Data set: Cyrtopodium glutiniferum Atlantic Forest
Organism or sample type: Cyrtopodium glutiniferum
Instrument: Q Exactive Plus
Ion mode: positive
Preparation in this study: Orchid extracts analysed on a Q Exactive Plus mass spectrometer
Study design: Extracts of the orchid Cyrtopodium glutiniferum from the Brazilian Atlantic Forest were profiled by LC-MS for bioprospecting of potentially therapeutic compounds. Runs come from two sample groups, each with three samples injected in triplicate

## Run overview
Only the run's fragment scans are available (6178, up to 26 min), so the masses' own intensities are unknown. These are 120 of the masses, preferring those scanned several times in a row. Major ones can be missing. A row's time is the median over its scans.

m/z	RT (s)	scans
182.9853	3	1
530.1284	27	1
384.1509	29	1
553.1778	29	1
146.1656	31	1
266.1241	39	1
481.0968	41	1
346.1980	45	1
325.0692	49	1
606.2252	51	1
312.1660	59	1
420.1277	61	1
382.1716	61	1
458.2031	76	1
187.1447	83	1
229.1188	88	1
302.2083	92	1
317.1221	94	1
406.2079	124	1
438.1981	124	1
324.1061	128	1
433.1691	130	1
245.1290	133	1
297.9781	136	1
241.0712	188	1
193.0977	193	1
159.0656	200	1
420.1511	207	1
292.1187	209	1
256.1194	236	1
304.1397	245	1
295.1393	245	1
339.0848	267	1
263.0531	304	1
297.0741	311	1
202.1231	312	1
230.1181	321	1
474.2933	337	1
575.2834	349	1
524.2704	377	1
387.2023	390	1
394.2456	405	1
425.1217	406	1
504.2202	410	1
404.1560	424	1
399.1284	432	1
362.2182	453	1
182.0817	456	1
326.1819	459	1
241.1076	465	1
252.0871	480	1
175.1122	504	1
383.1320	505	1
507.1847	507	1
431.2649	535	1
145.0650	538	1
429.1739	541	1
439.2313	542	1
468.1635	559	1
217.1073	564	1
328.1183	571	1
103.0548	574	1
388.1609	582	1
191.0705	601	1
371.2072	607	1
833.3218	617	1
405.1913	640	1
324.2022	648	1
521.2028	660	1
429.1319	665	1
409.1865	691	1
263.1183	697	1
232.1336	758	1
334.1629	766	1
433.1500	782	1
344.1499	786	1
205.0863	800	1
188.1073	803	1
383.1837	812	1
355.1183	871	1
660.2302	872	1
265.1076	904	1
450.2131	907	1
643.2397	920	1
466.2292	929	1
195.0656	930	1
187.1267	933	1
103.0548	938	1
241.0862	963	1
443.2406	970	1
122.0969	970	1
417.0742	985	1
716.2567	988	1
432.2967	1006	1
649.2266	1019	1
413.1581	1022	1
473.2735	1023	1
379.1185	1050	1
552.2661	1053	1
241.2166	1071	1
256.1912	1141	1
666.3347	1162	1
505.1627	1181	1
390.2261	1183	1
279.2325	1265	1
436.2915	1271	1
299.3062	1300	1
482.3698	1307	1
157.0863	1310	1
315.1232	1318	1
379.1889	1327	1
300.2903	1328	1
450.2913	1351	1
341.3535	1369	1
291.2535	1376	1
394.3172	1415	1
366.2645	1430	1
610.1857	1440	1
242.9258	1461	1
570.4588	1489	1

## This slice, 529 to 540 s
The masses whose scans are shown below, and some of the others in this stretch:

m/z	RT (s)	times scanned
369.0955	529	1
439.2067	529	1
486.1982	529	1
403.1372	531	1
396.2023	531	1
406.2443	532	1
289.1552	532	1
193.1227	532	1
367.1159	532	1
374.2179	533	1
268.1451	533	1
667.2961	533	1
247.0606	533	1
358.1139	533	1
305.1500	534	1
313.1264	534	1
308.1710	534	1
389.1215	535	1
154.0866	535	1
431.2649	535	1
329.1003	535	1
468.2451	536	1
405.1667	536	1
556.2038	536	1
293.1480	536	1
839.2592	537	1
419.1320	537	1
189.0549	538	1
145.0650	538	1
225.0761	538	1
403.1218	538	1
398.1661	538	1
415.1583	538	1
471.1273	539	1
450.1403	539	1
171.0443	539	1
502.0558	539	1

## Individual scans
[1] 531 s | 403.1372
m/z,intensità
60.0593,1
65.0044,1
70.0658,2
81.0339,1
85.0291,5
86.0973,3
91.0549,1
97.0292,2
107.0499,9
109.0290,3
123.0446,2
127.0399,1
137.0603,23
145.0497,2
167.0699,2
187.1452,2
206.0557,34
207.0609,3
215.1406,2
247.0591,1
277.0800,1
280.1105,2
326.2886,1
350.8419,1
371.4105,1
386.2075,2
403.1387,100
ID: Ion C19H24NaO8+, likely [M+Na]+ of C19H24O8; structure open.
Peaks: 403.1387 C19H24NaO8+ (precursor); 206.0557 C9H11NaO4+•; 145.0497 C6H9O4+; 137.0603 C8H9O2+; 127.0399 C6H7O3+; 123.0446 C7H7O2+; 109.0290 C6H5O2+; 107.0499 C7H7O+; 97.0292 C5H5O2+; 91.0549 C7H7+; 85.0291 C4H5O2+

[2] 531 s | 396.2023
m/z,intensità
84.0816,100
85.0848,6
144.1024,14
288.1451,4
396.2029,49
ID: Ion formula probably C20H30NO7+.
Peaks: 396.2029 C20H30NO7+ (precursor); 288.1451 C13H22NO6+ loss of C7H8O; 144.1024 C7H14NO2+; 84.0816 C5H10N+

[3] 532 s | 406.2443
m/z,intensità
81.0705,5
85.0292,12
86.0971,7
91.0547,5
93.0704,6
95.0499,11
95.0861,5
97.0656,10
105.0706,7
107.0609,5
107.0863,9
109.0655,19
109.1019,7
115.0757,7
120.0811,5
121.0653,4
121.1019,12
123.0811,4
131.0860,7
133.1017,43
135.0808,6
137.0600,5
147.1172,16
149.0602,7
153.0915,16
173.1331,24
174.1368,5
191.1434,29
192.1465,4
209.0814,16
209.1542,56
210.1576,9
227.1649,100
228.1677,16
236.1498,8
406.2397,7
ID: Ion C19H36NO8+, likely [M+NH4]+ of C19H32O8; structure open.
Peaks: 236.1498 C10H22NO5+ loss of C9H14O3; 227.1649 C13H23O3+ loss of C6H13NO5; 209.1542 C13H21O2+ loss of C6H15NO6; 209.0814 C11H13O4+; 191.1434 C13H19O+; 173.1331 C13H17+; 153.0915 C9H13O2+; 149.0602 C9H9O2+; 147.1172 C11H15+; 137.0600 C8H9O2+; 135.0808 C9H11O+; 133.1017 C10H13+; 131.0860 C10H11+; 123.0811 C8H11O+; 121.1019 C9H13+; 121.0653 C8H9O+; 115.0757 C6H11O2+; 109.1019 C8H13+; 109.0655 C7H9O+; 107.0863 C8H11+; 105.0706 C8H9+; 97.0656 C6H9O+; 95.0861 C7H11+; 95.0499 C6H7O+; 93.0704 C7H9+; 91.0547 C7H7+; 85.0292 C4H5O2+; 81.0705 C6H9+

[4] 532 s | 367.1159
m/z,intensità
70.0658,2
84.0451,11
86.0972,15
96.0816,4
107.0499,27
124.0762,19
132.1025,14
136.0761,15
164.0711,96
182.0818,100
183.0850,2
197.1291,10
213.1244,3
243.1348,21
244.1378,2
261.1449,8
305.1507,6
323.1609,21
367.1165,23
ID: Fragments with one fitting formula: 136.0761 C8H10NO+, 132.1025 C6H14NO2+, 124.0762 C7H10NO+, 107.0499 C7H7O+, 86.0972 C5H12N+, 84.0451 C4H6NO+. No confident formula. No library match.

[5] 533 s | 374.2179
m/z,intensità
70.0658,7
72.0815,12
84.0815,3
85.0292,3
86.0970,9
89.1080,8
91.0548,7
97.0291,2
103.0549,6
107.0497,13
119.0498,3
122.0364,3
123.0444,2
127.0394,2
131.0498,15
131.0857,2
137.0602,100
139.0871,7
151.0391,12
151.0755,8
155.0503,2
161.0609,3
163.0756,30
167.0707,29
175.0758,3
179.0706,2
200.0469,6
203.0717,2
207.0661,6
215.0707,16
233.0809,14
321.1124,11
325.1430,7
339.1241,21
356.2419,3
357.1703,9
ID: Ion formula C18H32NO7+; adduct and structure open. This ion alone may not settle the call.
Peaks: 167.0707 C9H11O3+; 163.0756 C10H11O2+; 151.0755 C9H11O2+; 151.0391 C8H7O3+; 137.0602 C8H9O2+; 131.0498 C9H7O+; 107.0497 C7H7O+; 103.0549 C8H7+; 91.0548 C7H7+; 86.0970 C5H12N+; 72.0815 C4H10N+; 70.0658 C4H8N+

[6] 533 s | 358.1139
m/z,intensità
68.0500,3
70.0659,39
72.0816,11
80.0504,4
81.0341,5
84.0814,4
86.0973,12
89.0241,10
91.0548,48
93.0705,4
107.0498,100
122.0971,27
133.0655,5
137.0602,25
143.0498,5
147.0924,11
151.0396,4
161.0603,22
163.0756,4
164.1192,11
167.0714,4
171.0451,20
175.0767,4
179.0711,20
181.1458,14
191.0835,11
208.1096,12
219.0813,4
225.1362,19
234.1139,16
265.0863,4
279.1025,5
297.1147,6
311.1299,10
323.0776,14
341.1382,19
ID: Ion formula C15H20NO9+; adduct and structure open. A better scan would help confirm this.
Peaks: 323.0776 C15H15O8+ loss of H2O + NH3; 234.1139 C13H16NO3+ loss of C2H4O6; 225.1362 C12H19NO3+•; 208.1096 C12H16O3+•; 179.0711 C10H11O3+ loss of C5H9NO6; 171.0451 C11H7O2+; 167.0714 C9H11O3+ loss of C6H9NO6; 163.0756 C10H11O2+ loss of C5H9NO7; 161.0603 C10H9O2+ loss of C5H11NO7; 151.0396 C8H7O3+; 143.0498 C10H7O+; 137.0602 C8H9O2+; 133.0655 C9H9O+; 107.0498 C7H7O+; 93.0705 C7H9+; 91.0548 C7H7+; 89.0241 C3H5O3+; 81.0341 C5H5O+

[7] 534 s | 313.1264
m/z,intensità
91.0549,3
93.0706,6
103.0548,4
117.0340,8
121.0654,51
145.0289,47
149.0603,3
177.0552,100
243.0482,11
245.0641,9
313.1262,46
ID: Ion C13H22NaO7+, likely [M+Na]+ of C13H22O7; structure open. This ion alone may not settle the call.
Peaks: 313.1262 C13H22NaO7+ (precursor); 245.0641 C8H14NaO7+ loss of C5H8; 243.0482 C8H12NaO7+ loss of C5H10; 177.0552 C10H9O3+; 145.0289 C9H5O2+; 121.0654 C8H9O+; 117.0340 C8H5O+; 93.0706 C7H9+

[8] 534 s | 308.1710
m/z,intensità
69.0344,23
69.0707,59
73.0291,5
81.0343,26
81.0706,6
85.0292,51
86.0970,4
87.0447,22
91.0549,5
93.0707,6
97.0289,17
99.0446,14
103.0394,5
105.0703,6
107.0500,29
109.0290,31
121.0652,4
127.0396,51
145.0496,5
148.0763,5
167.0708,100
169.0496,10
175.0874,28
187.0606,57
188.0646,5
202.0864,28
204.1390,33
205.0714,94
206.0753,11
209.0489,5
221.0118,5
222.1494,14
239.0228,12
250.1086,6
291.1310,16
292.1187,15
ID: Appears at about the same time as scan 7, and together they fit one molecule, C13H22O7, as [M+Na]+ there and [M+NH4]+ here. That would make the ion C13H26NO7+.
Peaks: 205.0714 C8H13O6+ loss of C5H13NO; 169.0496 C8H9O4+; 167.0708 C9H11O3+; 145.0496 C6H9O4+ loss of C7H17NO3; 127.0396 C6H7O3+; 121.0652 C8H9O+; 109.0290 C6H5O2+; 107.0500 C7H7O+; 105.0703 C8H9+; 103.0394 C4H7O3+; 99.0446 C5H7O2+; 97.0289 C5H5O2+; 93.0707 C7H9+; 91.0549 C7H7+; 87.0447 C4H7O2+; 85.0292 C4H5O2+; 81.0706 C6H9+; 81.0343 C5H5O+; 73.0291 C3H5O2+; 69.0707 C5H9+; 69.0344 C4H5O+

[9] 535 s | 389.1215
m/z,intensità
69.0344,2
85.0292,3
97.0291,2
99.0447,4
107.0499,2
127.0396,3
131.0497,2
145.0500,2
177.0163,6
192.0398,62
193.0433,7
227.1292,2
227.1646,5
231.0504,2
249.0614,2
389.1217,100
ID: Ion C18H22NaO8+, likely [M+Na]+ of C18H22O8; structure open.
Peaks: 389.1217 C18H22NaO8+ (precursor); 192.0398 C8H9NaO4+•; 177.0163 C7H6NaO4+; 127.0396 C6H7O3+; 99.0447 C5H7O2+; 85.0292 C4H5O2+
Possible structures for C18H22O8 [M+Na]+ (probability): COc1cc(C(O)C(CO)Oc2c(OC)cc(O)cc2OC)ccc1O 0.12; COc1cc(C(O)COc2c(OC)cc(O)cc2OC)cc(OC)c1O (in silico) 0.03; other 0.85

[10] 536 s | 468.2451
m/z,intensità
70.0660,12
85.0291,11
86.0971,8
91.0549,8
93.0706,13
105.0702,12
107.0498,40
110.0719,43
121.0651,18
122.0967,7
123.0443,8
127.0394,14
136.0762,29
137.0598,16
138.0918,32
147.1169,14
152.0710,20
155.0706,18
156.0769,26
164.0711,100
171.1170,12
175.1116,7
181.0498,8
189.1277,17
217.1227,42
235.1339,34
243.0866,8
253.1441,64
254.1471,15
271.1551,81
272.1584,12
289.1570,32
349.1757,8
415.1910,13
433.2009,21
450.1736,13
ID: Ion formula C20H38NO11+; adduct and structure open.
Peaks: 271.1551 C14H23O5+ loss of C6H15NO6; 253.1441 C14H21O4+; 243.0866 C11H15O6+; 235.1339 C14H19O3+; 217.1227 C14H17O2+; 189.1277 C13H17O+; 181.0498 C9H9O4+; 171.1170 C13H15+; 164.0711 C9H10NO2+; 155.0706 C8H11O3+; 152.0710 C8H10NO2+; 147.1169 C11H15+; 137.0598 C8H9O2+; 127.0394 C6H7O3+; 123.0443 C7H7O2+; 121.0651 C8H9O+; 107.0498 C7H7O+; 105.0702 C8H9+; 93.0706 C7H9+; 91.0549 C7H7+; 85.0291 C4H5O2+

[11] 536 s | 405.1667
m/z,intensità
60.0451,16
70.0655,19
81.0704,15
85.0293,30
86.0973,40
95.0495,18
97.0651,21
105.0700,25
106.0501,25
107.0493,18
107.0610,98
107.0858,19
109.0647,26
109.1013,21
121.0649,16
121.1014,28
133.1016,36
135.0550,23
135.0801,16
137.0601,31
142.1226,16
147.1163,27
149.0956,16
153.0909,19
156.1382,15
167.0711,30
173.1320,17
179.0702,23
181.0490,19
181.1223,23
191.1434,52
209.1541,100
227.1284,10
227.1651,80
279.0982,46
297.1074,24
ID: Fragments with one fitting formula: 167.0711 C9H11O3+, 133.1016 C10H13+, 121.1014 C9H13+, 109.1013 C8H13+, 107.0858 C8H11+, 107.0610 C6H7N2+, 107.0493 C7H7O+, 106.0501 C3H8NO3+, 105.0700 C8H9+, 97.0651 C6H9O+, 95.0495 C6H7O+, 86.0973 C5H12N+, 85.0293 C4H5O2+, 81.0704 C6H9+, 70.0655 C4H8N+, 60.0451 C2H6NO+. No confident formula. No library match.

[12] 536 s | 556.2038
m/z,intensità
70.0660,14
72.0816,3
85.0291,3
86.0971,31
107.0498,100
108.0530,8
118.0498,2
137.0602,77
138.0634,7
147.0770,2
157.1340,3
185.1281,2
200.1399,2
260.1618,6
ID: Ion formula C25H34NO13+; adduct and structure open.
Peaks: 137.0602 C8H9O2+; 107.0498 C7H7O+

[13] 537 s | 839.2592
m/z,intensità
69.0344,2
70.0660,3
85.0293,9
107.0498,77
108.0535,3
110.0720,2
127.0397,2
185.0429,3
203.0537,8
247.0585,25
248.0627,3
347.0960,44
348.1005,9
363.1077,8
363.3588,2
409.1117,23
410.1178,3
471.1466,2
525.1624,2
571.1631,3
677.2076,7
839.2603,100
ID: Ion C36H48NaO21+, likely [M+Na]+ of C36H48O21; structure open. Likely class: Organooxygen compounds.
Peaks: 839.2603 C36H48NaO21+ (precursor); 677.2076 C30H38NaO16+ loss of C6H10O5; 409.1117 C17H22NaO10+; 363.1077 C16H20NaO8+; 347.0960 C12H20NaO10+; 247.0585 C11H12NaO5+; 203.0537 C6H12NaO6+; 107.0498 C7H7O+; 85.0293 C4H5O2+

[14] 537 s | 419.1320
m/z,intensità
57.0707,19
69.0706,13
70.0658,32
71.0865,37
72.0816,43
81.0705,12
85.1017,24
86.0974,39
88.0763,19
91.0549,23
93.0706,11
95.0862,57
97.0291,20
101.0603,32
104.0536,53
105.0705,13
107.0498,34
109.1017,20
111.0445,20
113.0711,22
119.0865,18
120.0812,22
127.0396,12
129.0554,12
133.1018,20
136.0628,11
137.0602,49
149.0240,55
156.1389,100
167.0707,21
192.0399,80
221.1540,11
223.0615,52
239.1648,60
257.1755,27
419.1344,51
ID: Fragments with one fitting formula: 156.1389 C9H18NO+, 136.0628 C5H6N5+, 133.1018 C10H13+, 129.0554 C6H9O3+, 127.0396 C6H7O3+, 120.0812 C8H10N+, 119.0865 C9H11+, 113.0711 C5H9N2O+, 111.0445 C6H7O2+, 109.1017 C8H13+, 107.0498 C7H7O+, 105.0705 C8H9+, 101.0603 C5H9O2+, 97.0291 C5H5O2+, 95.0862 C7H11+, 93.0706 C7H9+, 91.0549 C7H7+, 88.0763 C4H10NO+, 85.1017 C6H13+, 81.0705 C6H9+, 72.0816 C4H10N+, 70.0658 C4H8N+, 69.0706 C5H9+. No confident formula. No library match.

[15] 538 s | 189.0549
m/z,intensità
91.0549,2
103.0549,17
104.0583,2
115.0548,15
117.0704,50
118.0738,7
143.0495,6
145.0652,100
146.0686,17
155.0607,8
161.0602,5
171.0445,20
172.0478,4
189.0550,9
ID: Ion formula C11H9O3+; adduct and structure open.
Peaks: 189.0550 C11H9O3+ (precursor); 171.0445 C11H7O2+ loss of H2O; 161.0602 C10H9O2+ loss of CO; 145.0652 C10H9O+ loss of CO2; 143.0495 C10H7O+ loss of CH2O2; 117.0704 C9H9+ loss of C2O3; 115.0548 C9H7+ loss of C2H2O3; 103.0549 C8H7+ loss of C3H2O3

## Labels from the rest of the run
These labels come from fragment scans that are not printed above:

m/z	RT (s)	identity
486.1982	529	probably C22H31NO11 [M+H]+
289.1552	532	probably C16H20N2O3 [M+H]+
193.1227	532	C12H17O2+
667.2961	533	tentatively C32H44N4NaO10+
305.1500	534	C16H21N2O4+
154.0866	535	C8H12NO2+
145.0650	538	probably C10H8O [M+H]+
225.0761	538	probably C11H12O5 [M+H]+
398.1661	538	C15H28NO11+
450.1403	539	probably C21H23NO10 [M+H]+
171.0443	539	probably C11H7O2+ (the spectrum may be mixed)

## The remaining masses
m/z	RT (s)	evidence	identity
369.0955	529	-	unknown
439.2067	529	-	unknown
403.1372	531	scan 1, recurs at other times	probably C19H24O8 [M+Na]+ (perhaps background, or a peak's tail)
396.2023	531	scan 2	tentatively C20H30NO7+
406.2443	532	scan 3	probably C19H32O8 [M+NH4]+
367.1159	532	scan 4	unknown
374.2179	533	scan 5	probably C18H32NO7+
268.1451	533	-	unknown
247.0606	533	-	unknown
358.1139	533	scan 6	probably C15H20NO9+
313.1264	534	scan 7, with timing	probably [M+Na]+ of the molecule that gives 308.1710 (C13H22O7)
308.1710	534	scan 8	probably C13H22O7 [M+NH4]+
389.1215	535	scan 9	probably C18H22O8 [M+Na]+
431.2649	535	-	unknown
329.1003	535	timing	probably [M+K]+ of the molecule that gives 308.1710 (C13H22O7)
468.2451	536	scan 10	C20H38NO11+
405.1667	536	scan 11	unknown
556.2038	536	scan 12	C25H34NO13+
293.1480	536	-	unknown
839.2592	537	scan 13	probably C36H48O21 [M+Na]+
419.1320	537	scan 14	unknown
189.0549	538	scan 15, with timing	probably [M+H-2H2O]+ of the molecule that gives 225.0761 (C11H12O5)
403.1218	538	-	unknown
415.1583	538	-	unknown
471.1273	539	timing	probably [2M+Na]+ of the molecule that gives 225.0761 (C11H12O5)
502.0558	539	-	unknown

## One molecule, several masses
- At 534 s, 3 masses probably come from one molecule, C13H22O7: 308.1710 [M+NH4]+, 313.1264 [M+Na]+ and 329.1003 [M+K]+.
- At 538 s, 3 masses probably come from one molecule, C11H12O5: 225.0761 [M+H]+, 189.0549 [M+H-2H2O]+ and 471.1273 [2M+Na]+.